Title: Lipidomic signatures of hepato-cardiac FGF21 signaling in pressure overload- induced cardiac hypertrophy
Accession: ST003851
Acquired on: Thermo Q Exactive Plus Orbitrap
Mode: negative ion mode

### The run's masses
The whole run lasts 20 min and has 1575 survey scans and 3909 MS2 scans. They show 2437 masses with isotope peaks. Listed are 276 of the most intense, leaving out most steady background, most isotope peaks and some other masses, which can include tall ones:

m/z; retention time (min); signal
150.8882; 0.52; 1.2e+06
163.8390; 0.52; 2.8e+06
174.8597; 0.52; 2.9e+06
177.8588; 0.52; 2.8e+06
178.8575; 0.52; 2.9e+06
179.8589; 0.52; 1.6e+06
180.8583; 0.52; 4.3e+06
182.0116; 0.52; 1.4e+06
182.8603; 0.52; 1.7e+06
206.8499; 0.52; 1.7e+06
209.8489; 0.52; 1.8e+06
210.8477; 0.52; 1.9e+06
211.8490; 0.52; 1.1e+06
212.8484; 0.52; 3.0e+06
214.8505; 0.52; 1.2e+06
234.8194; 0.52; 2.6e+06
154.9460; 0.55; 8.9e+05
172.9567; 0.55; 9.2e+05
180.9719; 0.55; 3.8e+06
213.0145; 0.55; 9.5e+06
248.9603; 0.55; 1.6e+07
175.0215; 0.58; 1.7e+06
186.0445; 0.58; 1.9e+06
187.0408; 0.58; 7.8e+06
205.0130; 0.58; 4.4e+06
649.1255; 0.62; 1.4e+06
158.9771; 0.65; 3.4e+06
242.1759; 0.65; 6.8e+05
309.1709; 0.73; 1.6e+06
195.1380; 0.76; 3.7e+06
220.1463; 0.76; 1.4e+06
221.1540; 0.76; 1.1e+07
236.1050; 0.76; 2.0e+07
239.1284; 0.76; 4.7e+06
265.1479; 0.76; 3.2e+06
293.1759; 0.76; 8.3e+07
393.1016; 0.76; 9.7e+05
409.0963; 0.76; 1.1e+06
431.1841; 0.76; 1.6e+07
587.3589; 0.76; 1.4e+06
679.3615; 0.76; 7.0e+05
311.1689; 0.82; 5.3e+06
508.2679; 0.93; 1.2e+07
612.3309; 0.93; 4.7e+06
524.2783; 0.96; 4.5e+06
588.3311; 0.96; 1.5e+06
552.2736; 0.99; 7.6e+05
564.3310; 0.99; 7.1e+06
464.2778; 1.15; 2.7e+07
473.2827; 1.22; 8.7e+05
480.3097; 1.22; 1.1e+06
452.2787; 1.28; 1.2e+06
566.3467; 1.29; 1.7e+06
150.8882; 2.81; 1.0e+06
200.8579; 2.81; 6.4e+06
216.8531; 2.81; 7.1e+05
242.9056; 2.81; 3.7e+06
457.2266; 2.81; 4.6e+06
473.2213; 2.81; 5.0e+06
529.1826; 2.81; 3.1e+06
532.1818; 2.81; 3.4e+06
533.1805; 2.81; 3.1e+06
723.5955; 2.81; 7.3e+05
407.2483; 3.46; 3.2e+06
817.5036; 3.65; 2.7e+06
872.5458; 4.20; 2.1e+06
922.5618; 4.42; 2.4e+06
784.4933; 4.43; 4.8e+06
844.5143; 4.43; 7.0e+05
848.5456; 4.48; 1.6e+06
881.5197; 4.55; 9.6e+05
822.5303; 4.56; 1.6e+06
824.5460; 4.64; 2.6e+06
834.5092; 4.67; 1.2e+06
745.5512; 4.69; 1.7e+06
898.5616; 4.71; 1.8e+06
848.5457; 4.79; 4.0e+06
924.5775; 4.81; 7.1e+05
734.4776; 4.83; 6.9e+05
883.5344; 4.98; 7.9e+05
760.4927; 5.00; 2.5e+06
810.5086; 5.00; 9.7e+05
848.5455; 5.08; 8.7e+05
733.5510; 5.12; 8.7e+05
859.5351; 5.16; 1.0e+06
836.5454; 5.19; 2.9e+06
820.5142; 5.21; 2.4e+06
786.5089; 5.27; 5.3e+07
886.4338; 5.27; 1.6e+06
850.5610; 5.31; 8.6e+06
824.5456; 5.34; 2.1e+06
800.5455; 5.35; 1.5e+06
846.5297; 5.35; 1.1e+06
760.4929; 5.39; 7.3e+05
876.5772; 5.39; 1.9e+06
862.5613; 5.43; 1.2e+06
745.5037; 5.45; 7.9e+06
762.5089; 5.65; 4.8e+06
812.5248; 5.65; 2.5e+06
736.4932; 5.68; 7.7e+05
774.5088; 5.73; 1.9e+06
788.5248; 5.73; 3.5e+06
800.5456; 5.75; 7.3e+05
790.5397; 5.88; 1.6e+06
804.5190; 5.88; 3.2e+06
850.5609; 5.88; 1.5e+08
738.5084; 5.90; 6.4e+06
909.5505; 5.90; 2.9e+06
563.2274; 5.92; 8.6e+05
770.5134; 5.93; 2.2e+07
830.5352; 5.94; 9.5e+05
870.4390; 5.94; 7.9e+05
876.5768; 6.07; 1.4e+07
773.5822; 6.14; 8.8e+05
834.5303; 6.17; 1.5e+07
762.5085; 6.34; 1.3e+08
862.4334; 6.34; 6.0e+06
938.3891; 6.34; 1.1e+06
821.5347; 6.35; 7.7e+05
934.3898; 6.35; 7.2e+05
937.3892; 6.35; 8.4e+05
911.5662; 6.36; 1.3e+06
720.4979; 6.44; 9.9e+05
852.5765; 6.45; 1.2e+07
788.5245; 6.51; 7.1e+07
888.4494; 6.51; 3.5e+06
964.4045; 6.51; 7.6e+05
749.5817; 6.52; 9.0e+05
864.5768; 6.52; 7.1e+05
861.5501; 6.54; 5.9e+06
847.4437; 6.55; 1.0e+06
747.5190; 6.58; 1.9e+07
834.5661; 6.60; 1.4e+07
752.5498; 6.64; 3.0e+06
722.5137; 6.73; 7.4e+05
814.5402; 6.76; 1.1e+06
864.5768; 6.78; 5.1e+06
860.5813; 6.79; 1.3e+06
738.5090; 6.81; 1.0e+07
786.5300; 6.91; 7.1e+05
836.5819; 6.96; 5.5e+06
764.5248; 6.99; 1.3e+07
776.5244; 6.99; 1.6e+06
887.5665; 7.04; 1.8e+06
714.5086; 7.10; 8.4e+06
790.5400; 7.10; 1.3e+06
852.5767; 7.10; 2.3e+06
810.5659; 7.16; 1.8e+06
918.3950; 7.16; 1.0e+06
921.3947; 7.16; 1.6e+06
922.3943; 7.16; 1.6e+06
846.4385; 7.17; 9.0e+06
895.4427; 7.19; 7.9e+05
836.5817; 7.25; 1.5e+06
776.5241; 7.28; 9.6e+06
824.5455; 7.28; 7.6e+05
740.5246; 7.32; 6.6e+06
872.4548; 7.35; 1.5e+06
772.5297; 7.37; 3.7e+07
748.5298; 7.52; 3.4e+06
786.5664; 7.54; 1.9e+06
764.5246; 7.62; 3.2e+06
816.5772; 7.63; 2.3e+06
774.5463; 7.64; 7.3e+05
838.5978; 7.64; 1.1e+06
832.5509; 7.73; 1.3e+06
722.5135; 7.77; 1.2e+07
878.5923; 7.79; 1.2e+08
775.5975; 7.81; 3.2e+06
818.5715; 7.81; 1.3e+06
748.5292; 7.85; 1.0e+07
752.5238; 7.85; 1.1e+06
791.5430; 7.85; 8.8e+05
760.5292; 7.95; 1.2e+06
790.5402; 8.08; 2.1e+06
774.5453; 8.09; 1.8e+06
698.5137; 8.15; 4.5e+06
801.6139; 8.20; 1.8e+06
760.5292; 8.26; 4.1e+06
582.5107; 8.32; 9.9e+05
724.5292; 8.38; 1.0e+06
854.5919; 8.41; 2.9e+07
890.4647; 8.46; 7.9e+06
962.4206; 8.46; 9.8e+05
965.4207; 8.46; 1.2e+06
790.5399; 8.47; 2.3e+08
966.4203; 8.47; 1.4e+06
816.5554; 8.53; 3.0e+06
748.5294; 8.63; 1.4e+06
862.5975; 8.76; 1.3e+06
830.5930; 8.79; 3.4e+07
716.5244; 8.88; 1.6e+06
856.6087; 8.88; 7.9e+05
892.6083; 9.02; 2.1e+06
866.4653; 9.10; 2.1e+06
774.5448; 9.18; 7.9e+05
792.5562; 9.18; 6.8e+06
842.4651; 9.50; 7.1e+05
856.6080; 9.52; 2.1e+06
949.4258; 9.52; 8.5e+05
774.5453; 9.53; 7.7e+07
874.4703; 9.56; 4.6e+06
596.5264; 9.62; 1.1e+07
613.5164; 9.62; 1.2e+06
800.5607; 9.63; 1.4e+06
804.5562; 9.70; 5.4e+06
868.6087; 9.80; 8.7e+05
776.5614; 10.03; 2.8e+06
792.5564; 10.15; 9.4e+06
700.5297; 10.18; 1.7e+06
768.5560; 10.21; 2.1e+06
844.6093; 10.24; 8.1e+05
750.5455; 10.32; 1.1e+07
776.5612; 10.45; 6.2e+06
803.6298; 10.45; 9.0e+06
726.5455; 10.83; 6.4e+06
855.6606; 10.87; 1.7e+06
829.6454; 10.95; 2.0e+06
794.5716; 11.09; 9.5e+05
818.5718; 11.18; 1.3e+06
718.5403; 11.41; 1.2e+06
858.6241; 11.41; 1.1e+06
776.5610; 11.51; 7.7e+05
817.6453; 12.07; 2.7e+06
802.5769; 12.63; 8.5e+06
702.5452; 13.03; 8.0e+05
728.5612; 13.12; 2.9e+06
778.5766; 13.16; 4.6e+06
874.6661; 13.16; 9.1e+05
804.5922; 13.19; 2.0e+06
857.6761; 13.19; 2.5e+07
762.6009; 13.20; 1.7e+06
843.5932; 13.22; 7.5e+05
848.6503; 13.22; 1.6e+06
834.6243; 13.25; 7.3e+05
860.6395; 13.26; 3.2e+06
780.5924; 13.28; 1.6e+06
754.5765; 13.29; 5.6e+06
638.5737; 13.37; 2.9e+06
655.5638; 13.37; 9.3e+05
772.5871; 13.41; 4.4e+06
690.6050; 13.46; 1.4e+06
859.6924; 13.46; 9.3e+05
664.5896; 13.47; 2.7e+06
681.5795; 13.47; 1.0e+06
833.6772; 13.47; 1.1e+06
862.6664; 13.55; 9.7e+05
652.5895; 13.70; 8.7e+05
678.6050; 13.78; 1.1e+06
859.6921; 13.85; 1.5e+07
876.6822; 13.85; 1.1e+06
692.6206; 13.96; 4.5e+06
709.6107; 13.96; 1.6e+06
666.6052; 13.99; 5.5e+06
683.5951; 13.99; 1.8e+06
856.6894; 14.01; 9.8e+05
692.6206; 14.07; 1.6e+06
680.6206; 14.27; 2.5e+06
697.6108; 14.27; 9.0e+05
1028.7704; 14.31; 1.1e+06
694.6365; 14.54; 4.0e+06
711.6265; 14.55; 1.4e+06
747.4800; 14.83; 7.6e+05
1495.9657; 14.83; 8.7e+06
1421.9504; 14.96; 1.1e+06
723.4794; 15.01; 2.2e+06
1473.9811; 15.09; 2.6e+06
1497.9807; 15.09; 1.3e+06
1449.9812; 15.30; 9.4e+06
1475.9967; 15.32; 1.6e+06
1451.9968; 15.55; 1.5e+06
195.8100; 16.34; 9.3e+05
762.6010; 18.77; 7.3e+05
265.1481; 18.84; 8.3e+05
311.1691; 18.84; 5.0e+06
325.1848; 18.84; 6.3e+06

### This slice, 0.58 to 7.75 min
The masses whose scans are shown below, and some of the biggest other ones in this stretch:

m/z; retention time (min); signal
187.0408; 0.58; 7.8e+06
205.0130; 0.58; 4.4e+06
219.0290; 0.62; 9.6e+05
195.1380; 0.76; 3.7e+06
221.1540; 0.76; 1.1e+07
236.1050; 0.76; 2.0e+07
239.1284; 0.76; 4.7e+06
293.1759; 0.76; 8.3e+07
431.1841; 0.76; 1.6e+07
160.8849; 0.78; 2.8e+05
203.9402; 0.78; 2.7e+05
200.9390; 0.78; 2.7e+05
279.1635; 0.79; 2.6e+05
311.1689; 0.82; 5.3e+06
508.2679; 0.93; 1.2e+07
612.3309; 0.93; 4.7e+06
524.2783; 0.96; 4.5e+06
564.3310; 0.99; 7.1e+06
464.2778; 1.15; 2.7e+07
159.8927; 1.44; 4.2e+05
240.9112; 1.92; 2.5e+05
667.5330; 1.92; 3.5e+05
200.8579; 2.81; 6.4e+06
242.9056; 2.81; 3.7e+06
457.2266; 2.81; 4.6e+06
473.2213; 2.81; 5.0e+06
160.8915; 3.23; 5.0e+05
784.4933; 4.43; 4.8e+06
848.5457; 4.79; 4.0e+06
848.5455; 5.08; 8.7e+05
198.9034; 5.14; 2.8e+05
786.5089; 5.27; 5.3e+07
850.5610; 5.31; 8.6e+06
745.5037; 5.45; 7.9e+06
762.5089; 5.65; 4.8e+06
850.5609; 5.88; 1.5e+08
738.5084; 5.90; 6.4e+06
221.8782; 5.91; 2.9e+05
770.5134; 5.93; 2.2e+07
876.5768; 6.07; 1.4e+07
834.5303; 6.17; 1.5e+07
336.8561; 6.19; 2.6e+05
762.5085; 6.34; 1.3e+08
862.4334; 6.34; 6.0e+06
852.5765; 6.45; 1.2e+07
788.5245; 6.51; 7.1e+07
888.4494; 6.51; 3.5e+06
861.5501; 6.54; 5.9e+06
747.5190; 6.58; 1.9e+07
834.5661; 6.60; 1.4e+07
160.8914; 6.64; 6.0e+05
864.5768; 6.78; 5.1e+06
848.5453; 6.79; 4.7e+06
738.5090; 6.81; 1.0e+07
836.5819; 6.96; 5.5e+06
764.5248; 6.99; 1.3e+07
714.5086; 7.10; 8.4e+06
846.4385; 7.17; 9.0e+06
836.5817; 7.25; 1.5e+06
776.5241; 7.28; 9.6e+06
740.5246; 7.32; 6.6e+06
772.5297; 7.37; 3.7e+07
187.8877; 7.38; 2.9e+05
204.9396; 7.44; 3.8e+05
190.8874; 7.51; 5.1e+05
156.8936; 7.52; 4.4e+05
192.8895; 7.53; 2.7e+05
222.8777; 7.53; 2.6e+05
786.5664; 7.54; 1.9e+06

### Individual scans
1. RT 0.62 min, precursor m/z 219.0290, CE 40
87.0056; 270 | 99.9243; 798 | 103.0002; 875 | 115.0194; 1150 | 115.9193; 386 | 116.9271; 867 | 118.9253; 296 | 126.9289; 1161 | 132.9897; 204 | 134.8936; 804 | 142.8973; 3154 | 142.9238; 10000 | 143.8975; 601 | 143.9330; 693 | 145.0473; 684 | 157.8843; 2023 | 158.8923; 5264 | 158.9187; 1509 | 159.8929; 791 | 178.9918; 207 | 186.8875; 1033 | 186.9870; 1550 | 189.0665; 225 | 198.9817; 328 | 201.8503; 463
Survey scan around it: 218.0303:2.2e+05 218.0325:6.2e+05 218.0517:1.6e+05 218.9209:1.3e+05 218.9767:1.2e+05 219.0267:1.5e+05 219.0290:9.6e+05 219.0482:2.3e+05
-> Likely inorganic or metal-containing ion. Estimated probability 0.65. The spectrum may be mixed.

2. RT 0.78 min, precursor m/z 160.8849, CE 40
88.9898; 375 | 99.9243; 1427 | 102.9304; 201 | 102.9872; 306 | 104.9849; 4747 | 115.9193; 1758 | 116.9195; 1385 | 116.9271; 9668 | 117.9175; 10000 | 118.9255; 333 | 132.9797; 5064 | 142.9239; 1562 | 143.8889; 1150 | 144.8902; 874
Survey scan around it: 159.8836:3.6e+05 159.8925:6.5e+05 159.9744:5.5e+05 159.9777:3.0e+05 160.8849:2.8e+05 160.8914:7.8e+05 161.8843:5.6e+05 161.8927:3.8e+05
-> Likely inorganic or metal-containing ion. Estimated probability 0.80. The spectrum may be mixed.

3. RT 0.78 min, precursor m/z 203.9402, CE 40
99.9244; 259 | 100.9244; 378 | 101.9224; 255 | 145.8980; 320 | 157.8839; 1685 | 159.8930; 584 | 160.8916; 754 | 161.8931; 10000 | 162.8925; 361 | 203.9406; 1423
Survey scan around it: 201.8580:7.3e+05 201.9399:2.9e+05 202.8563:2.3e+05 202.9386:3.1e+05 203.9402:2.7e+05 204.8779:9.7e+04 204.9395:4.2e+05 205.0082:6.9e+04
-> Likely inorganic or metal-containing ion. Estimated probability 0.80.

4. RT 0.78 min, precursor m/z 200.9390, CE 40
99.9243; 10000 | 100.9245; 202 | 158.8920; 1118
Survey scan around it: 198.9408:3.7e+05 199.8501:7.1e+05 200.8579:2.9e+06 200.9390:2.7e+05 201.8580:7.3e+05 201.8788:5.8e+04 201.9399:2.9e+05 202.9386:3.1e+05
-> Likely inorganic or metal-containing ion. Estimated probability 0.80. The spectrum may be mixed.

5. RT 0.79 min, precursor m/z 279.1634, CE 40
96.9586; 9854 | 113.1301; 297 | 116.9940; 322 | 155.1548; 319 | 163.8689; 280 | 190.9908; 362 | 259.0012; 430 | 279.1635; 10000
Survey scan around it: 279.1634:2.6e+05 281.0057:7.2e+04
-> Ion C13H27O4S-, likely [M-H]- of C13H28O4S; structure open.

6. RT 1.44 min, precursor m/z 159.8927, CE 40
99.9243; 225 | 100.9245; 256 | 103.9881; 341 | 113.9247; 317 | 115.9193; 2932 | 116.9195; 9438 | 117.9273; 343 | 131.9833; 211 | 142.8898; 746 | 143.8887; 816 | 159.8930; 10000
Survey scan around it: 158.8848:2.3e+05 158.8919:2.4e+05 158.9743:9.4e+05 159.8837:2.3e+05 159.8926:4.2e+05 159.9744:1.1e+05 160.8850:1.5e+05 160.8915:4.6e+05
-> Likely inorganic or metal-containing ion. Estimated probability 0.80.

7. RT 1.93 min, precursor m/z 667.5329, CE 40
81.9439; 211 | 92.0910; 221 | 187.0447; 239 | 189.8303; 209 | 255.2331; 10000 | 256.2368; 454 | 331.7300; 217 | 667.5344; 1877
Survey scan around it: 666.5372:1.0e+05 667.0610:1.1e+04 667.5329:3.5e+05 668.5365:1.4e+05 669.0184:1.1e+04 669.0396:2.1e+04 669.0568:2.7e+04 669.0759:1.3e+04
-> Ranked ion formulas (unconfirmed): C43H71O5- 0.28.

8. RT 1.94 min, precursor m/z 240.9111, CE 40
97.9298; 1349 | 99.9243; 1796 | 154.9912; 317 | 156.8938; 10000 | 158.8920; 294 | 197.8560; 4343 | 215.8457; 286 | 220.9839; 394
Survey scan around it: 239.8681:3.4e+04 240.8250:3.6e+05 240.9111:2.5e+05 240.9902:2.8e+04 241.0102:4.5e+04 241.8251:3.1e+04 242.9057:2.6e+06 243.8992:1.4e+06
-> Likely inorganic or metal-containing ion. Estimated probability 0.80. The spectrum may be mixed.

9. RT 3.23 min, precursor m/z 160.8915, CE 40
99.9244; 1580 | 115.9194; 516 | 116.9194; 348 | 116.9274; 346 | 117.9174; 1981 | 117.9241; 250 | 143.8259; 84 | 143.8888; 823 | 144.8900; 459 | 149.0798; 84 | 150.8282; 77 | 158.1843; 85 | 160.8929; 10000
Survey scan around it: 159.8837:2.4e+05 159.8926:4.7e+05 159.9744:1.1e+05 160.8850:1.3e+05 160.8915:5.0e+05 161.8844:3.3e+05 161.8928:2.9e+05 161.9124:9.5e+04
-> Likely inorganic or metal-containing ion. Estimated probability 0.80.

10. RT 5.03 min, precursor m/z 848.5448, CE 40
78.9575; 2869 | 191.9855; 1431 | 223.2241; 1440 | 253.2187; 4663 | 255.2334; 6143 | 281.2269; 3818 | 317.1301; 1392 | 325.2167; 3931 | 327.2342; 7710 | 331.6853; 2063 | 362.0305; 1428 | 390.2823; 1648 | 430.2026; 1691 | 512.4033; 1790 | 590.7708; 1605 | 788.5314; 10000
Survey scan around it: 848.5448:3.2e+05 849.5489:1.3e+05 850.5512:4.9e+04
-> Composition C47H79NO10P-; not identified further.

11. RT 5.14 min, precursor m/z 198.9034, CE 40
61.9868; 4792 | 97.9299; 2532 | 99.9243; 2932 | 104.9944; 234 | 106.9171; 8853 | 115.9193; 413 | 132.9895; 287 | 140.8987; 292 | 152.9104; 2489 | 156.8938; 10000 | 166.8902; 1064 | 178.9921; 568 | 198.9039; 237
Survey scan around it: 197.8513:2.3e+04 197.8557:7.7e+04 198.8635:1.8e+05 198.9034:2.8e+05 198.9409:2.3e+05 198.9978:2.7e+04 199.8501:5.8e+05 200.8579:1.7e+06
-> Likely inorganic or metal-containing ion. Estimated probability 0.80. The spectrum may be mixed.

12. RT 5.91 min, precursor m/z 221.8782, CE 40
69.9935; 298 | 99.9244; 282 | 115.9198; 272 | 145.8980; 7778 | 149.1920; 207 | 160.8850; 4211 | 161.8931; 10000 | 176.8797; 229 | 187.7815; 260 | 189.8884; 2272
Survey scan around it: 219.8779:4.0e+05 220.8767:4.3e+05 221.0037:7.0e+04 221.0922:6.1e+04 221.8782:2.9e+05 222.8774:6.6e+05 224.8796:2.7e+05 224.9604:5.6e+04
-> Likely inorganic or metal-containing ion. Estimated probability 0.80.

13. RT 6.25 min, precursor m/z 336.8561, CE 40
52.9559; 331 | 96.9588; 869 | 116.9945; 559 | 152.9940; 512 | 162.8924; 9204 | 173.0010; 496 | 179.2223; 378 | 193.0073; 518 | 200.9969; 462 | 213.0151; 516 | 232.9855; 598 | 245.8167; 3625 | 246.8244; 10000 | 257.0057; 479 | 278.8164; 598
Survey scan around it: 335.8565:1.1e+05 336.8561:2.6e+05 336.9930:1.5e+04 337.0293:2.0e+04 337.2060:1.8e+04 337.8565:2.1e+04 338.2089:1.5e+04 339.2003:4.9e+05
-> Likely inorganic or metal-containing ion. Estimated probability 0.80.

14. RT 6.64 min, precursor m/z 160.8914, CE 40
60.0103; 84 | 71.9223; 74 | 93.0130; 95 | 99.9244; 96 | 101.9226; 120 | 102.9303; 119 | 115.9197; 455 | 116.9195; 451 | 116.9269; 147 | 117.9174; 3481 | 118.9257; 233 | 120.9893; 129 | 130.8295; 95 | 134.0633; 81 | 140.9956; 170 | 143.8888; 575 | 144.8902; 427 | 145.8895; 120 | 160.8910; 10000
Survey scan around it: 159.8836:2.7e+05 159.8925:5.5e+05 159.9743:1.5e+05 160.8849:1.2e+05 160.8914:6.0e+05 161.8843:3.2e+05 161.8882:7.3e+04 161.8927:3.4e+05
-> Likely inorganic or metal-containing ion. Estimated probability 0.80.

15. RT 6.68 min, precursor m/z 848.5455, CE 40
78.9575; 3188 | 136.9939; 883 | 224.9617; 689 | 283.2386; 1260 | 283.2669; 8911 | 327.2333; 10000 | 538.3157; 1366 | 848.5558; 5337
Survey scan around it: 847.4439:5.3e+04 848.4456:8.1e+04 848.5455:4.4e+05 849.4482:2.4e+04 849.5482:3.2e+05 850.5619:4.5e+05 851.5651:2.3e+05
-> Ion C47H79NO10P-, likely [M+CH3COO]- of C45H76NO8P; structure open.

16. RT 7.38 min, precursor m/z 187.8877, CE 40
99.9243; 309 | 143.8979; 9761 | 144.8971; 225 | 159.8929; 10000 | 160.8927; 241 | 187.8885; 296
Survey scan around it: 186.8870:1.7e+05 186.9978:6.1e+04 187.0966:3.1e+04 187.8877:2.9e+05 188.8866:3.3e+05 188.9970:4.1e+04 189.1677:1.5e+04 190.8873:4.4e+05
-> Likely inorganic or metal-containing ion. Estimated probability 0.80.

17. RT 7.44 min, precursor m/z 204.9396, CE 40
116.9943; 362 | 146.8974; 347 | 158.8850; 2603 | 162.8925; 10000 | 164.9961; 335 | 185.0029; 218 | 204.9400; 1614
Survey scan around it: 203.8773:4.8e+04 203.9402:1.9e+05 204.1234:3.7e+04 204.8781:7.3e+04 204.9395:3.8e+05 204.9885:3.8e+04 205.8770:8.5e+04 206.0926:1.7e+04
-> Likely inorganic or metal-containing ion. Estimated probability 0.80.

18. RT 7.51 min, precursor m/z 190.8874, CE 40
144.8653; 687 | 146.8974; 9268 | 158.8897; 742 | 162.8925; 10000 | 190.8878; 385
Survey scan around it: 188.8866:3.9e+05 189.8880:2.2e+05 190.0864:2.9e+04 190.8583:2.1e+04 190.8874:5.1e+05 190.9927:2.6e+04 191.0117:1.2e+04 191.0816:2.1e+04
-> Likely inorganic or metal-containing ion. Estimated probability 0.80.

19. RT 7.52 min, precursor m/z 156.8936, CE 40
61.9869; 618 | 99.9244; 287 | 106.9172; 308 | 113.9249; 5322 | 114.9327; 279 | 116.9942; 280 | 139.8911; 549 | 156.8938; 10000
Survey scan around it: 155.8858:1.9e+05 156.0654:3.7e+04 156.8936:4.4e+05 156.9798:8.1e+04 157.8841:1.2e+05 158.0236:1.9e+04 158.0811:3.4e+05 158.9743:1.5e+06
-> Likely inorganic or metal-containing ion. Estimated probability 0.80.

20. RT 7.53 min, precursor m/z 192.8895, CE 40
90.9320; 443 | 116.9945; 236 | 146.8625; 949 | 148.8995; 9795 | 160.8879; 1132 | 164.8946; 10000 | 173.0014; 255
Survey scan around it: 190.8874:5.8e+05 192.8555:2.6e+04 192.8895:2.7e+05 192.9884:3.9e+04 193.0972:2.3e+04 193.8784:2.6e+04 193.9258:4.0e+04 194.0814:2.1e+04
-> Likely inorganic or metal-containing ion. Estimated probability 0.80.

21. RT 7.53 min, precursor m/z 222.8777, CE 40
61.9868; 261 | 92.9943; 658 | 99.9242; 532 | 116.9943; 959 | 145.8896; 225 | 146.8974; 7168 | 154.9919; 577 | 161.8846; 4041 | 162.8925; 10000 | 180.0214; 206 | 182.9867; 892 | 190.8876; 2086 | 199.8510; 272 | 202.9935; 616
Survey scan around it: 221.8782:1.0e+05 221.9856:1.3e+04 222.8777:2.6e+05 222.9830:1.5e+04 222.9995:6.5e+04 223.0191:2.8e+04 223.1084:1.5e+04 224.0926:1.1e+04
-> Likely inorganic or metal-containing ion. Estimated probability 0.80.

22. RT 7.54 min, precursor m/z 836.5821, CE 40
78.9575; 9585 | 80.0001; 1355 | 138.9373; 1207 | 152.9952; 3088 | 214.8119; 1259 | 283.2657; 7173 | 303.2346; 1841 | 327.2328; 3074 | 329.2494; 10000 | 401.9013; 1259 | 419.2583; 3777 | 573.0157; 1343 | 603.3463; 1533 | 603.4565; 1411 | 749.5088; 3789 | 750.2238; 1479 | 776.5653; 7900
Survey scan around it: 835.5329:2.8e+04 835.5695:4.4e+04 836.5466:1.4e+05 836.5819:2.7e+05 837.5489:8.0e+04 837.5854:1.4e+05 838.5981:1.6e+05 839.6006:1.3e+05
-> Best ion formula, uncertain: C47H83NO9P-.

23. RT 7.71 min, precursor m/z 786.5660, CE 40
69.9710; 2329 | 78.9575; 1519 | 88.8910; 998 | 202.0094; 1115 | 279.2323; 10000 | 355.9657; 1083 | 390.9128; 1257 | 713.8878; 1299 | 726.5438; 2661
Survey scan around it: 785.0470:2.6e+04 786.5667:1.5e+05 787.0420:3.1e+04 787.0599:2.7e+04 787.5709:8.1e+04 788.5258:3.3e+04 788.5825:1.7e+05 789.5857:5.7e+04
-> A weak lead: PC O-34:3, C42H80NO7P, [M+HCOO]-. This scan alone may not settle the call. Estimated probability 0.67.
Annotated peaks:
  279.2323 C18H31O2-
  726.5438 C41H77NO7P- (C2H4O2 lost)

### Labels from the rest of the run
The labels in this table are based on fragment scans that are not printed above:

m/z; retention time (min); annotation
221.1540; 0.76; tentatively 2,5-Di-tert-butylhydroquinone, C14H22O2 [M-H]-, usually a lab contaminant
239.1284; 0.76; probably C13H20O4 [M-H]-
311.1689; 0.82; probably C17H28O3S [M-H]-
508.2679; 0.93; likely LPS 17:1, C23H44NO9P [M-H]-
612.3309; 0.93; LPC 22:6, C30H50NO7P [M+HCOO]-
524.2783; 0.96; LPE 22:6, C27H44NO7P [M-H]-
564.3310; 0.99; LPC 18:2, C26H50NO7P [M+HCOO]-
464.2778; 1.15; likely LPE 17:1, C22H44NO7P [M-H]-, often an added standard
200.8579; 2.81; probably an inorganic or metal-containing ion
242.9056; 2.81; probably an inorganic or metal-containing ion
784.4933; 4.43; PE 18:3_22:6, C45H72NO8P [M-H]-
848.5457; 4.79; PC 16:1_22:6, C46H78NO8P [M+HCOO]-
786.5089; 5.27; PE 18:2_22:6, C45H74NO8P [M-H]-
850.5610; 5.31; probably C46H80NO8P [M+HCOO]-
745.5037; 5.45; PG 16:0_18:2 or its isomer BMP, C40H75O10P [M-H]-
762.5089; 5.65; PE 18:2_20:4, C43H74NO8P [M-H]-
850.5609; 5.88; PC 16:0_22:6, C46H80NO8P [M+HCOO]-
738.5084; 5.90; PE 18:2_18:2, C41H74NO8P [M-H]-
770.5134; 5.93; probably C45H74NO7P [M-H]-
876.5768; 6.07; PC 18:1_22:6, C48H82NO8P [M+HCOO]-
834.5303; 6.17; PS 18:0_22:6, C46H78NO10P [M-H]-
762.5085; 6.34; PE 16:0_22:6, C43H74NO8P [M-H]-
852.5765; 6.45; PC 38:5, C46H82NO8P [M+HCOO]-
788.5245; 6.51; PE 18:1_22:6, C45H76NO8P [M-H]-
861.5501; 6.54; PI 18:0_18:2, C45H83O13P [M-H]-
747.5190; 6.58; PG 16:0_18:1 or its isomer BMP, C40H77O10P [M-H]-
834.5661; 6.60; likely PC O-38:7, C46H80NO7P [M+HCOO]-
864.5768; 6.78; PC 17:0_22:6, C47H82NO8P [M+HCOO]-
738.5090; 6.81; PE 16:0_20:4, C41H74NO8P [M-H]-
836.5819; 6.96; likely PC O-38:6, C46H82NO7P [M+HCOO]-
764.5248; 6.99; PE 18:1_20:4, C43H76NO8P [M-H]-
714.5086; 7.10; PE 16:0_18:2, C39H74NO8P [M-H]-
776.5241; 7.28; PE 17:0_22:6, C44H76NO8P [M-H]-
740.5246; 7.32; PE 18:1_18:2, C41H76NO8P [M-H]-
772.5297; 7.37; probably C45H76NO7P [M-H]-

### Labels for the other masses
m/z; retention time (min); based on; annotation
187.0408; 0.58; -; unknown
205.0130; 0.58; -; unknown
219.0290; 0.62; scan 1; probably an inorganic or metal-containing ion
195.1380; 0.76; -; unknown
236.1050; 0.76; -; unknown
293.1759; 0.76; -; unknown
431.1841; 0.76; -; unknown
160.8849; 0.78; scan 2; probably an inorganic or metal-containing ion
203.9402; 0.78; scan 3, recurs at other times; probably an inorganic or metal-containing ion (perhaps background, or a peak's tail)
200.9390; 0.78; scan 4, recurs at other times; probably an inorganic or metal-containing ion (perhaps background, or a peak's tail)
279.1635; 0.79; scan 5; probably C13H28O4S [M-H]-
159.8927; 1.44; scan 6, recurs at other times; probably an inorganic or metal-containing ion (perhaps background, or a peak's tail)
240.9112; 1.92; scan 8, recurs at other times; probably an inorganic or metal-containing ion (perhaps background, or a peak's tail)
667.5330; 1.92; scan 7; unknown
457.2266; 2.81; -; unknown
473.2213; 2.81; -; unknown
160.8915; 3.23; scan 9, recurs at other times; probably an inorganic or metal-containing ion (perhaps background, or a peak's tail)
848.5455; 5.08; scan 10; probably C47H79NO10P-
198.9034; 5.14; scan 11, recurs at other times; probably an inorganic or metal-containing ion (perhaps background, or a peak's tail)
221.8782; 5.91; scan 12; probably an inorganic or metal-containing ion
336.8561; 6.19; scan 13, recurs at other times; probably an inorganic or metal-containing ion (perhaps background, or a peak's tail)
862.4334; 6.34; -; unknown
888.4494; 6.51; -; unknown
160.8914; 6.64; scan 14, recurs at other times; probably an inorganic or metal-containing ion (perhaps background, or a peak's tail)
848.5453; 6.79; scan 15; probably C45H76NO8P [M+CH3COO]-
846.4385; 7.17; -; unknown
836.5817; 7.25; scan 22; tentatively C47H83NO9P-
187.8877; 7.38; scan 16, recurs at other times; probably an inorganic or metal-containing ion (perhaps background, or a peak's tail)
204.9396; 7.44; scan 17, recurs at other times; probably an inorganic or metal-containing ion (perhaps background, or a peak's tail)
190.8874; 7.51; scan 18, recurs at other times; probably an inorganic or metal-containing ion (perhaps background, or a peak's tail)
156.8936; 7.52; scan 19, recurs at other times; probably an inorganic or metal-containing ion (perhaps background, or a peak's tail)
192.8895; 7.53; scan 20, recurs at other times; probably an inorganic or metal-containing ion (perhaps background, or a peak's tail)
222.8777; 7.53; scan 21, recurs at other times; probably an inorganic or metal-containing ion (perhaps background, or a peak's tail)
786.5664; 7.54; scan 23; tentatively PC O-34:3, C42H80NO7P [M+HCOO]-